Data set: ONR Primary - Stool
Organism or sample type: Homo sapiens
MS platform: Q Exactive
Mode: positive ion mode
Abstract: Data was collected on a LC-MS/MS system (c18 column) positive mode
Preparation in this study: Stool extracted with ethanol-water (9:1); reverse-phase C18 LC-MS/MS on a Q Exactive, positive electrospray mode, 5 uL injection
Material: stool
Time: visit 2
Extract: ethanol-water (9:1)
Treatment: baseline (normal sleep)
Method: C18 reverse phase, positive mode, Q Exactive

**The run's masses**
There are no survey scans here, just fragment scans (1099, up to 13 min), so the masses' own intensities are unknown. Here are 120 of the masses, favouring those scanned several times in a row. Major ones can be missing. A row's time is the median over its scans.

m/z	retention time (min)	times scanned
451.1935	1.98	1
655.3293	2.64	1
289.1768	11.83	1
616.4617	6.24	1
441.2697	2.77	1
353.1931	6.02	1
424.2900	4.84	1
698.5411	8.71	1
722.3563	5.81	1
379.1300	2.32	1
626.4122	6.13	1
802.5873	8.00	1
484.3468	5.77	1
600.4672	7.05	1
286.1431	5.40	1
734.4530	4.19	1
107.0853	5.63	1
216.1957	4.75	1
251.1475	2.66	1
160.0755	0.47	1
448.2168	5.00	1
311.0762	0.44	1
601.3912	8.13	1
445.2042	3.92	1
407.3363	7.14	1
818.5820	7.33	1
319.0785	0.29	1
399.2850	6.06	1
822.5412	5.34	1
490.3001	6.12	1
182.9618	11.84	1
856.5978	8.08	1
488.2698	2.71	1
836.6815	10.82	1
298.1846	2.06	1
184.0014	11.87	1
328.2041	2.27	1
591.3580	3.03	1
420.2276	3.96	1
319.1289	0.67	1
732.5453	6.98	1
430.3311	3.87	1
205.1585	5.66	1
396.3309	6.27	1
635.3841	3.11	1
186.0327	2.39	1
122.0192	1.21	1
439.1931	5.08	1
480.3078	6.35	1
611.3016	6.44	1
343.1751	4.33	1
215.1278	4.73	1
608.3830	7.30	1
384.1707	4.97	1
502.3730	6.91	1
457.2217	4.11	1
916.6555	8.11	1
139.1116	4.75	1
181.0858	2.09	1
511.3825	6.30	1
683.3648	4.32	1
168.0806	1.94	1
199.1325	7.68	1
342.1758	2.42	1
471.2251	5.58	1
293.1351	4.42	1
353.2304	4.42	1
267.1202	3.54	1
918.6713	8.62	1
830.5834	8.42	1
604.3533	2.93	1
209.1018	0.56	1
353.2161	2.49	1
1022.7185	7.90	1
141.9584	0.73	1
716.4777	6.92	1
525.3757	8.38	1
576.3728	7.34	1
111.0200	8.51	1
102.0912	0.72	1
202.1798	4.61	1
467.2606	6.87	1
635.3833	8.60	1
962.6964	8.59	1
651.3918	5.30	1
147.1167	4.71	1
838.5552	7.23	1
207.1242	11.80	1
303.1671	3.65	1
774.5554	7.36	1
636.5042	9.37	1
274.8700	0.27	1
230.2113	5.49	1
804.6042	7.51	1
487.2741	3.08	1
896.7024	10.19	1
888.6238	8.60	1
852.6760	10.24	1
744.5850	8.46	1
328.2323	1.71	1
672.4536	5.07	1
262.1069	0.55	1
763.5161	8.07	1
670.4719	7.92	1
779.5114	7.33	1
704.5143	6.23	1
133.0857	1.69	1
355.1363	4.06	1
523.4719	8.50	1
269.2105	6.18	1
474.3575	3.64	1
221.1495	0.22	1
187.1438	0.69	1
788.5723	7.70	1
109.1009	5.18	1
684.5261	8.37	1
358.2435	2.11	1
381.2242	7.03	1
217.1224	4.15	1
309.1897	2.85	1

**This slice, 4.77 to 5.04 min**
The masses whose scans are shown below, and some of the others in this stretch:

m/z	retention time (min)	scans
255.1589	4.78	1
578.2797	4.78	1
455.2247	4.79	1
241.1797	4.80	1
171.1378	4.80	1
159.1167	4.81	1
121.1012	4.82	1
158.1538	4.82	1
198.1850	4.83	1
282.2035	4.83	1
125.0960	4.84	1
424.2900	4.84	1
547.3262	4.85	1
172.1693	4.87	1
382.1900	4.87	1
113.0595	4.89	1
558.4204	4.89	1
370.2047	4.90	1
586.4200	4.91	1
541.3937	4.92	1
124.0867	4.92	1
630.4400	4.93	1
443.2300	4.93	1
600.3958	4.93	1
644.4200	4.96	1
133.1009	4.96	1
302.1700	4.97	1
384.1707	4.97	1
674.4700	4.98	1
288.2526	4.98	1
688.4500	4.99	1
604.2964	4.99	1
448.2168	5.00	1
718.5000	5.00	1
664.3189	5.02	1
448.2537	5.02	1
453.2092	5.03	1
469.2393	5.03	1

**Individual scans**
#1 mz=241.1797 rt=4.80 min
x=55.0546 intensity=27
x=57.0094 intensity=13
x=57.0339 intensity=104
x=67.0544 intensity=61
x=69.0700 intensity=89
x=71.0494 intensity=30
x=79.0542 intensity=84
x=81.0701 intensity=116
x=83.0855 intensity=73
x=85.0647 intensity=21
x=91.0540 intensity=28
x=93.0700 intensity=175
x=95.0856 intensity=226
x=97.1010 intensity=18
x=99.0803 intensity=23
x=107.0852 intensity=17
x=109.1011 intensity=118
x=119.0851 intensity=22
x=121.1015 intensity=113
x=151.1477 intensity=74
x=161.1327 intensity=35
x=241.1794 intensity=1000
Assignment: Ion formula C14H25O3+; adduct and structure open.
Peaks: 241.1794: precursor; 161.1327: C12H17+; 151.1477: C11H19+ (C3H6O3 lost); 121.1015: C9H13+ (C5H12O3 lost); 119.0851: C9H11+; 109.1011: C8H13+ (C6H12O3 lost); 107.0852: C8H11+ (C6H14O3 lost); 99.0803: C6H11O+ (C8H14O2 lost); 97.1010: C7H13+ (C7H12O3 lost); 95.0856: C7H11+ (C7H14O3 lost); 93.0700: C7H9+ (C7H16O3 lost); 91.0540: C7H7+; 85.0647: C5H9O+ (C9H16O2 lost); 83.0855: C6H11+ (C8H14O3 lost); 81.0701: C6H9+ (C8H16O3 lost); 79.0542: C6H7+ (C8H18O3 lost); 71.0494: C4H7O+ (C10H18O2 lost); 69.0700: C5H9+ (C9H16O3 lost); 67.0544: C5H7+ (C9H18O3 lost); 57.0339: C3H5O+ (C11H20O2 lost); 55.0546: C4H7+ (C10H18O3 lost)

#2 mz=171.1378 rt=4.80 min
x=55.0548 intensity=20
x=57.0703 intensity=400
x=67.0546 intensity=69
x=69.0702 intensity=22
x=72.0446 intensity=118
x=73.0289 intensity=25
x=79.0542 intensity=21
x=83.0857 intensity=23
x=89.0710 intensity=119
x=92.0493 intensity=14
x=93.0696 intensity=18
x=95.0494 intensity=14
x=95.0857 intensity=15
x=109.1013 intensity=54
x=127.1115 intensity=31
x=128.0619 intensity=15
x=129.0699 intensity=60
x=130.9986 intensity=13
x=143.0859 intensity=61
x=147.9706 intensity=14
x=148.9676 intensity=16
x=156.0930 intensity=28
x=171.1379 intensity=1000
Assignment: Ion formula C10H19O2+; adduct and structure open.
Peaks: 171.1379: precursor; 127.1115: C8H15O+ (C2H4O lost); 109.1013: C8H13+ (C2H6O2 lost); 93.0696: C7H9+; 83.0857: C6H11+ (C4H8O2 lost); 79.0542: C6H7+; 73.0289: C3H5O2+ (C7H14 lost); 69.0702: C5H9+ (C5H10O2 lost); 67.0546: C5H7+ (C5H12O2 lost); 57.0703: C4H9+ (C6H10O2 lost); 55.0548: C4H7+ (C6H12O2 lost)

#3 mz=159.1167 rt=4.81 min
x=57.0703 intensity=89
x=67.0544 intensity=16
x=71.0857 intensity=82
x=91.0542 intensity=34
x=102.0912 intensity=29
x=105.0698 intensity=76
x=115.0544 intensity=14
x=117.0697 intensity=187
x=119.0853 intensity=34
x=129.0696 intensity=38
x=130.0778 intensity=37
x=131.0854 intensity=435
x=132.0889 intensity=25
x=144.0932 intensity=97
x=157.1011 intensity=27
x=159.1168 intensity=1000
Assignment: Ion formula C12H15+; adduct and structure open.
Peaks: 159.1168: precursor; 144.0932: C11H12+•; 131.0854: C10H11+ (C2H4 lost); 129.0696: C10H9+ (C2H6 lost); 119.0853: C9H11+ (C3H4 lost); 117.0697: C9H9+ (C3H6 lost); 105.0698: C8H9+ (C4H6 lost); 91.0542: C7H7+ (C5H8 lost); 71.0857: C5H11+ (C7H4 lost); 57.0703: C4H9+ (C8H6 lost)

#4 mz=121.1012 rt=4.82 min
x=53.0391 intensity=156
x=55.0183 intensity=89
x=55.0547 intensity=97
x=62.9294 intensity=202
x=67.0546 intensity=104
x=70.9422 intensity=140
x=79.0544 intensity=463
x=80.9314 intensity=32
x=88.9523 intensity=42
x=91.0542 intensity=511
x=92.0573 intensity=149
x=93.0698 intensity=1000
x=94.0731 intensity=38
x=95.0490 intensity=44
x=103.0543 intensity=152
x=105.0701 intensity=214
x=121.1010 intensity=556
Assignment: Ion formula C9H13+; adduct and structure open.
Peaks: 121.1010: precursor; 105.0701: C8H9+ (CH4 lost); 93.0698: C7H9+ (C2H4 lost); 91.0542: C7H7+ (C2H6 lost); 79.0544: C6H7+ (C3H6 lost); 67.0546: C5H7+ (C4H6 lost); 55.0547: C4H7+ (C5H6 lost); 53.0391: C4H5+ (C5H8 lost)

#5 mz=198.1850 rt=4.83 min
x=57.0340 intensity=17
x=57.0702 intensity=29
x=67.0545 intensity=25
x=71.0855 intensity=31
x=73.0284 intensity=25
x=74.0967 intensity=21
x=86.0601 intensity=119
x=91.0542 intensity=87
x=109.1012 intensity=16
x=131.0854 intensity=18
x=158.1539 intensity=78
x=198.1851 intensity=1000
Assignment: Ion formula C12H24NO+; adduct and structure open.
Peaks: 198.1851: precursor; 158.1539: C9H20NO+ (C3H4 lost); 109.1012: C8H13+ (C4H11NO lost); 91.0542: C7H7+; 86.0601: C4H8NO+ (C8H16 lost); 74.0967: C4H12N+ (C8H12O lost); 71.0855: C5H11+ (C7H13NO lost); 67.0545: C5H7+ (C7H17NO lost); 57.0702: C4H9+ (C8H15NO lost); 57.0340: C3H5O+ (C9H19N lost)
Possible structures (probability): N-Octyl-2-pyrrolidone, CCCCCCCCN1CCCC1=O as [M+H]+: 34%; CCCCCC(CC)NCCCC(=O)O as [M+H-H2O]+: 11%; 4-(octylamino)butanoic acid, CCCCCCCCNCCCC(=O)O as [M+H-H2O]+: 4%; octyl 4-aminobutanoate, CCCCCCCCOC(=O)CCCN as [M+H-H2O]+: 3%; not listed: 48%

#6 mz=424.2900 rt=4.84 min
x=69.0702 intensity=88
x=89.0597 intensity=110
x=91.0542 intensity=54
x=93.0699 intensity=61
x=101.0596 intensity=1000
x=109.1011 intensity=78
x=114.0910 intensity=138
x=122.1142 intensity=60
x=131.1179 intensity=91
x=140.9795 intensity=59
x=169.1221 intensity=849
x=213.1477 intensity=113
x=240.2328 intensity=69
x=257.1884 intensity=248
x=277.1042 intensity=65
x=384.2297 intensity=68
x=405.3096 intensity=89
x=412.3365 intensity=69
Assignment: Formula candidates: C20H42NO8+ 0.60. Under C20H42NO8+: peaks explained: 240.2328 C15H30NO+, 213.1477 C12H21O3+, 169.1221 C10H17O2+, 109.1011 C8H13+, 101.0596 C5H9O2+, 93.0699 C7H9+, 91.0542 C7H7+, 89.0597 C4H9O2+, 69.0702 C5H9+. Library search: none.

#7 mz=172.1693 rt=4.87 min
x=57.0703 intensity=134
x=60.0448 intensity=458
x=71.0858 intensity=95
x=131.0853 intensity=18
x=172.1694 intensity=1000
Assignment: Likely formula C10H21NO ([M+H]+, ion C10H22NO+).
Peaks: 172.1694: precursor; 71.0858: C5H11+ (C5H11NO lost); 60.0448: C2H6NO+ (C8H16 lost); 57.0703: C4H9+ (C6H13NO lost)
Possible structures for C10H21NO [M+H]+ (probability): N-octan-3-ylacetamide, CCCCCC(CC)NC(C)=O: 10%; not listed: 90%

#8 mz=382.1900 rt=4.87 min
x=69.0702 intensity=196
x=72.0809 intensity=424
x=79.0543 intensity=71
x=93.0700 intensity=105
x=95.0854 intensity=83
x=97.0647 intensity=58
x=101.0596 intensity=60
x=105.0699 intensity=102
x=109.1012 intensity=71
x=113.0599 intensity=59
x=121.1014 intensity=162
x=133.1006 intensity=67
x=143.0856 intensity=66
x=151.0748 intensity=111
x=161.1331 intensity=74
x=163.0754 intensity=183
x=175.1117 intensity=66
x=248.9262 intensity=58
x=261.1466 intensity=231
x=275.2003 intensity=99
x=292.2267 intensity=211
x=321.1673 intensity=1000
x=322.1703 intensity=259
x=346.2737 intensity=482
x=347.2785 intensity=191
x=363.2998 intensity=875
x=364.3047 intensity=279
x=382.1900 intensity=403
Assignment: By mass alone: 143.0856 C11H11+, 121.1014 C9H13+, 113.0599 C6H9O2+, 109.1012 C8H13+, 105.0699 C8H9+, 101.0596 C5H9O2+, 97.0647 C6H9O+, 95.0854 C7H11+, 93.0700 C7H9+, 79.0543 C6H7+, 72.0809 C4H10N+, 69.0702 C5H9+. No formula scored well. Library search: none.

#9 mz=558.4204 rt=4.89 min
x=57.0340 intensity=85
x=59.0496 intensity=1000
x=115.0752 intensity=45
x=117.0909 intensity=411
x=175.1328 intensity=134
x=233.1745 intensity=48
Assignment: PPG (9), CC(O)COC(C)COC(C)COC(C)COC(C)COC(C)COC(C)COC(C)COC(C)CO; C27H56O10, [M+NH4]+. No standard was run. Likely class: Organooxygen compounds.
Peaks: 233.1745: C12H25O4+; 175.1328: C9H19O3+; 117.0909: C6H13O2+; 115.0752: C6H11O2+; 59.0496: C3H7O+; 57.0340: C3H5O+
Possible structures for C27H56O10 [M+NH4]+ (probability): PPG (9), CC(O)COC(C)COC(C)COC(C)COC(C)COC(C)COC(C)COC(C)COC(C)CO: 97%; not listed: 3%

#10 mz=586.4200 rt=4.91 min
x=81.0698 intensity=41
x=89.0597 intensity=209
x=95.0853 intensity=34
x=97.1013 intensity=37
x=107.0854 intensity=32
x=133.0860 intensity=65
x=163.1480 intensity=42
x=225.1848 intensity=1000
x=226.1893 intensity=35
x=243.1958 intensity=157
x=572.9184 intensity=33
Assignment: By mass alone: 89.0597 C4H9O2+. Commonly read as 89.0597 (polyethylene glycol unit), though other structures fit. Formula candidates: C34H56N3O5+ 0.27. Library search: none.

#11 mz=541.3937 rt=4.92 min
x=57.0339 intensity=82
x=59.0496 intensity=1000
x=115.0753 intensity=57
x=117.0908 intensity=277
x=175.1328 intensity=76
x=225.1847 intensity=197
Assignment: Appears at about the same time as scan 9, and the two masses fit one molecule, C27H56O10, as [M+NH4]+ there and [M+H]+ here. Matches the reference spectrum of PPG (9). Formula C27H56O10, ion [M+H]+, structure CC(COC(C)COC(C)COC(C)COC(C)COC(C)COC(C)COC(C)CO)OCC(C)O. Class: Organic oxygen compounds > Organooxygen compounds.
Peaks: 175.1328: C9H19O3+; 117.0908: C6H13O2+; 115.0753: C6H11O2+; 59.0496: C3H7O+; 57.0339: C3H5O+

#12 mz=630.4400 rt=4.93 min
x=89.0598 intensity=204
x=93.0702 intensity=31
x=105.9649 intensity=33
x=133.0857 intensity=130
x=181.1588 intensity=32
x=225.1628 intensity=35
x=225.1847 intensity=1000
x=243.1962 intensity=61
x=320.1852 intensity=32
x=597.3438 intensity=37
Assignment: [M+NH4]+ of C30H60O12; a weak lead is CCCCCCCCCC(=O)OCCOCCOCCOCCOCCOCCOCCOCCOCCOCCO or something close to it. Likely class: Fatty Acyls.
Peaks: 243.1962: C14H27O3+; 225.1847: C14H25O2+; 89.0598: C4H9O2+

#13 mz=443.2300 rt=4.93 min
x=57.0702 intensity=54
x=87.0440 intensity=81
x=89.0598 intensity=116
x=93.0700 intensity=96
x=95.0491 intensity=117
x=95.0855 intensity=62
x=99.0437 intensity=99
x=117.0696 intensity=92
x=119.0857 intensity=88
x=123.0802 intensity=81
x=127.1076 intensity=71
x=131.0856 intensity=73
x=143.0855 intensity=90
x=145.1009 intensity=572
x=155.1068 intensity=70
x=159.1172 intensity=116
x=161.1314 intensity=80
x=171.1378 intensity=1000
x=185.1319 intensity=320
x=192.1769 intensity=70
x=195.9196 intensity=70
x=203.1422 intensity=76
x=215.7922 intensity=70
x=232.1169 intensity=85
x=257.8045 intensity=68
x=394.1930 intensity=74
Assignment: By mass alone: 171.1378 C10H19O2+, 159.1172 C12H15+, 155.1068 C9H15O2+, 145.1009 C11H13+, 143.0855 C11H11+, 131.0856 C10H11+, 123.0802 C8H11O+, 119.0857 C9H11+, 117.0696 C9H9+, 99.0437 C5H7O2+, 95.0855 C7H11+, 95.0491 C6H7O+, 93.0700 C7H9+, 89.0598 C4H9O2+, 87.0440 C4H7O2+, 57.0702 C4H9+. No formula scored well. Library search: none.

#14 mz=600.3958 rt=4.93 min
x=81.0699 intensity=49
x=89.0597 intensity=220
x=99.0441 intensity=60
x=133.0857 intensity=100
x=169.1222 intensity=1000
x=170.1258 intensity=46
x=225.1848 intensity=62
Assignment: Likely formula C28H54O12 ([M+NH4]+, ion C28H58NO12+).
Peaks: 225.1848: C14H25O2+; 169.1222: C10H17O2+; 99.0441: C5H7O2+; 89.0597: C4H9O2+; 81.0699: C6H9+

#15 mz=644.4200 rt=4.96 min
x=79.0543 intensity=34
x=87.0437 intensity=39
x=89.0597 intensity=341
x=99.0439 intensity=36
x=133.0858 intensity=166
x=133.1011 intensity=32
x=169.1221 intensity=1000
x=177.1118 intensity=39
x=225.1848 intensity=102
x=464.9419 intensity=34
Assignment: Likely formula C30H58O13 ([M+NH4]+, ion C30H62NO13+).
Peaks: 225.1848: C14H25O2+; 169.1221: C10H17O2+; 89.0597: C4H9O2+

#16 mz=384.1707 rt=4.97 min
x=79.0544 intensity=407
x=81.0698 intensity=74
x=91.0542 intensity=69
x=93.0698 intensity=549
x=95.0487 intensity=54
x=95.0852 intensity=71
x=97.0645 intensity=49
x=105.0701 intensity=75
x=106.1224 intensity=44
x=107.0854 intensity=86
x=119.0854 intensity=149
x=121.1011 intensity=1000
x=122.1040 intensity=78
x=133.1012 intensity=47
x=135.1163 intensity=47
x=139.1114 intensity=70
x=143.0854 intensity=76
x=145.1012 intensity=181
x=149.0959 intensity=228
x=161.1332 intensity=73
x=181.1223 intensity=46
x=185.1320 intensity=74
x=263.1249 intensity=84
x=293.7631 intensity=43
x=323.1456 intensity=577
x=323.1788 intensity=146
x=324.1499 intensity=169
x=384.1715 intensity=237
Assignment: By mass alone: 149.0959 C10H13O+, 145.1012 C11H13+, 143.0854 C11H11+, 139.1114 C9H15O+, 121.1011 C9H13+, 119.0854 C9H11+, 107.0854 C8H11+, 105.0701 C8H9+, 95.0852 C7H11+, 93.0698 C7H9+, 91.0542 C7H7+, 81.0698 C6H9+, 79.0544 C6H7+. No formula scored well. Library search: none.

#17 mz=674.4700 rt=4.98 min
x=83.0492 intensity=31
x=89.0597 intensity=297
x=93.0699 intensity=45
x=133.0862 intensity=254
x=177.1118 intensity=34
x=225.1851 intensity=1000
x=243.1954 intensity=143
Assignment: Likely formula C32H64O13 ([M+NH4]+, ion C32H68NO13+). Likely class: Fatty Acyls.
Peaks: 243.1954: C14H27O3+; 225.1851: C14H25O2+; 93.0699: C7H9+; 89.0597: C4H9O2+
Possible structures for C32H64O13 [M+NH4]+ (probability): O=C(CCCCCCCCCCCO)OCCOCCOCCOCCOCCOCCOCCOCCOCCOCCO (in silico): 12%; O=C(O)CCCCCCCCCCCOCCOCCOCCOCCOCCOCCOCCOCCOCCOCCO (in silico): 3%; not listed: 85%

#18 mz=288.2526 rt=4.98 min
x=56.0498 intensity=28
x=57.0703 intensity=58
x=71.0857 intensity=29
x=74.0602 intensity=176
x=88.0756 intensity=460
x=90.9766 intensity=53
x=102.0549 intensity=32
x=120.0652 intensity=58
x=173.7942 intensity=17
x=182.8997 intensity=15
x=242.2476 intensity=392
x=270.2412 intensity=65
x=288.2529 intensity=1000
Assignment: Likely formula C16H33NO3 ([M+H]+, ion C16H34NO3+). Likely class: Carboxylic acids and derivatives.
Peaks: 288.2529: precursor; 242.2476: C15H32NO+ (CH2O2 lost); 120.0652: C4H10NO3+ (C12H24 lost); 102.0549: C4H8NO2+ (C12H26O lost); 88.0756: C4H10NO+; 74.0602: C3H8NO+; 71.0857: C5H11+; 57.0703: C4H9+; 56.0498: C3H6N+
Possible structures for C16H33NO3 [M+H]+ (probability): 2-[dodecyl(2-hydroxyethyl)amino]acetic acid, CCCCCCCCCCCCN(CCO)CC(=O)O: 25%; not listed: 75%

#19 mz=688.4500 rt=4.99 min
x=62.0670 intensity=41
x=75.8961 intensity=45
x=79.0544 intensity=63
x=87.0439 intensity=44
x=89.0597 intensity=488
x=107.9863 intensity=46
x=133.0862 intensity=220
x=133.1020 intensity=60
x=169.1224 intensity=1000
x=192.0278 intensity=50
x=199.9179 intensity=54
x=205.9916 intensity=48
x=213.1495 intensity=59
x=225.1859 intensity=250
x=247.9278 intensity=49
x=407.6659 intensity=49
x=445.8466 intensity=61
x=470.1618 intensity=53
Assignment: By mass alone: 169.1224 C10H17O2+, 89.0597 C4H9O2+, 79.0544 C6H7+. Commonly read as 89.0597 (polyethylene glycol unit), though other structures fit. No formula scored well. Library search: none.

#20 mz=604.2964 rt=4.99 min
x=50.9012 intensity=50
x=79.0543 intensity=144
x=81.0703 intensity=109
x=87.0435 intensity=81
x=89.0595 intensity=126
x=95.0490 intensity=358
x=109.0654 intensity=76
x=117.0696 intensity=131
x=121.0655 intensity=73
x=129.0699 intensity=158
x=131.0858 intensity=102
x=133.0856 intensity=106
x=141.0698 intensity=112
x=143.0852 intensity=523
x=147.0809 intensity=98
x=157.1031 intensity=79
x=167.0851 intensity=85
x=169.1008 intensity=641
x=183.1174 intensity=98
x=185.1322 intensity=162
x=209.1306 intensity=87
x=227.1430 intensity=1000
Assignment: Likely formula C28H42O13 ([M+NH4]+, ion C28H46NO13+).
Peaks: 227.1430: C16H19O+; 185.1322: C14H17+; 183.1174: C14H15+; 169.1008: C13H13+; 167.0851: C13H11+; 147.0809: C10H11O+; 143.0852: C11H11+; 141.0698: C11H9+; 131.0858: C10H11+; 129.0699: C10H9+; 121.0655: C8H9O+; 117.0696: C9H9+; 109.0654: C7H9O+; 95.0490: C6H7O+; 89.0595: C4H9O2+; 87.0435: C4H7O2+; 81.0703: C6H9+; 79.0543: C6H7+

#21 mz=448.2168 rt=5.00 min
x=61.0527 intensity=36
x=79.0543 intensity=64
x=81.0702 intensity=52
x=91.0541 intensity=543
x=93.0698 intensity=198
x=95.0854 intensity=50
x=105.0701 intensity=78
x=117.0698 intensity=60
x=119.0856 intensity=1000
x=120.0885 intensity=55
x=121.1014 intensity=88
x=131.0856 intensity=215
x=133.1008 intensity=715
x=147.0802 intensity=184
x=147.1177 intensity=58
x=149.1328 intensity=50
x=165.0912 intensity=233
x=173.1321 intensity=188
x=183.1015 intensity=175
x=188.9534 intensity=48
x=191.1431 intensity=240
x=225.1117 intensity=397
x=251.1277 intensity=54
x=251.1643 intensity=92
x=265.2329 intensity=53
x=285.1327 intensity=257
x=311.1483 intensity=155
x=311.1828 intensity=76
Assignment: Likely formula C20H30O10 ([M+NH4]+, ion C20H34NO10+).
Peaks: 311.1483: C16H23O6+ (C4H11NO4 lost); 285.1327: C14H21O6+ (C6H13NO4 lost); 251.1643: C15H23O3+ (C5H11NO7 lost); 251.1277: C14H19O4+ (C6H15NO6 lost); 225.1117: C12H17O4+; 191.1431: C13H19O+; 183.1015: C10H15O3+; 173.1321: C13H17+; 165.0912: C10H13O2+; 149.1328: C11H17+; 147.1177: C11H15+; 147.0802: C10H11O+; 131.0856: C10H11+; 121.1014: C9H13+; 119.0856: C9H11+; 117.0698: C9H9+; 105.0701: C8H9+; 95.0854: C7H11+; 93.0698: C7H9+; 91.0541: C7H7+; 81.0702: C6H9+; 79.0543: C6H7+
Possible structures for C20H30O10 [M+NH4]+ (probability): CC(=O)OC(C)CC(CC(CC1CC(OC(C)=O)CC(=O)O1)OC(C)=O)OC(C)=O: 29%; CC(=O)OCC1C(COC(C)=O)C(COC(C)=O)C(COC(C)=O)C1COC(C)=O: 3%; not listed: 68%

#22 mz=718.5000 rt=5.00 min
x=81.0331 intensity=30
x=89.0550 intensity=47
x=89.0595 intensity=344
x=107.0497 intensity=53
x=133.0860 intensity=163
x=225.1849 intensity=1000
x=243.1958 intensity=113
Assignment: Formula candidates: C38H73NO9P+ 0.69; C40H68N3O8+ 0.10. The first would be C38H72NO9P as [M+H]+. Under C38H73NO9P+: assigned ions: 243.1958 C14H27O3+, 225.1849 C14H25O2+, 107.0497 C7H7O+. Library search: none.

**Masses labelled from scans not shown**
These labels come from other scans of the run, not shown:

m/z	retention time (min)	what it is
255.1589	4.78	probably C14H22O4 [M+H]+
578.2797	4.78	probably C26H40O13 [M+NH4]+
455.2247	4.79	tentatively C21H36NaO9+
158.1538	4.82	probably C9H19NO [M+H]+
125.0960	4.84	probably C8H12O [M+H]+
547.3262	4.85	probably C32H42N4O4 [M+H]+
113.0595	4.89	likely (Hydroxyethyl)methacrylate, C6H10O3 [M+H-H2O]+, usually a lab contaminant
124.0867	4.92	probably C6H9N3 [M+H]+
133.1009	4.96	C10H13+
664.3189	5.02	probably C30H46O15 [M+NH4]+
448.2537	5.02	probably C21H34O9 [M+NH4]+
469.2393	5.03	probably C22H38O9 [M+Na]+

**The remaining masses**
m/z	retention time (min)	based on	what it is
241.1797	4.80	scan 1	C14H25O3+
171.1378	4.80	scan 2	C10H19O2+
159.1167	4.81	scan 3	C12H15+
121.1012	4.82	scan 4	C9H13+
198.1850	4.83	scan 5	C12H24NO+
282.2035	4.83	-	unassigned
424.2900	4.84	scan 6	unassigned
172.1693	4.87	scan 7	probably C10H21NO [M+H]+
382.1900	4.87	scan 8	unassigned
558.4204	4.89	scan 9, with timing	probably [M+NH4]+ of the molecule that gives 541.3937 (putatively PPG (9)), usually a lab contaminant
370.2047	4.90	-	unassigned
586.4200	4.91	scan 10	unassigned
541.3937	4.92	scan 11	putatively PPG (9), C27H56O10 [M+H]+, usually a lab contaminant
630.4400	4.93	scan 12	tentatively CCCCCCCCCC(=O)OCCOCCOCCOCCOCCOCCOCCOCCOCCOCCO or an isomer, C30H60O12 [M+NH4]+, usually a lab contaminant
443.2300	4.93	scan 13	unassigned
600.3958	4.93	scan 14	probably C28H54O12 [M+NH4]+
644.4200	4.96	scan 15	probably C30H58O13 [M+NH4]+
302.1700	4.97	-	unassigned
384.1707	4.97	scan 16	unassigned
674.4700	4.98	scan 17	probably C32H64O13 [M+NH4]+
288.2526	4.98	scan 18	probably C16H33NO3 [M+H]+
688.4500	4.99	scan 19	unassigned
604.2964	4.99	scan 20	probably C28H42O13 [M+NH4]+
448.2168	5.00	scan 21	probably C20H30O10 [M+NH4]+
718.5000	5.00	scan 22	unassigned
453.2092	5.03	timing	probably [M+Na]+ of the molecule that gives 448.2537 (C21H34O9)

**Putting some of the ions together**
- At 4.92 min, 2 masses probably come from one molecule, putatively PPG (9) (C27H56O10), usually a lab contaminant: 541.3937 [M+H]+ and 558.4204 [M+NH4]+.
- At 5.02 min, 2 masses probably come from one molecule, C21H34O9: 448.2537 [M+NH4]+ and 453.2092 [M+Na]+.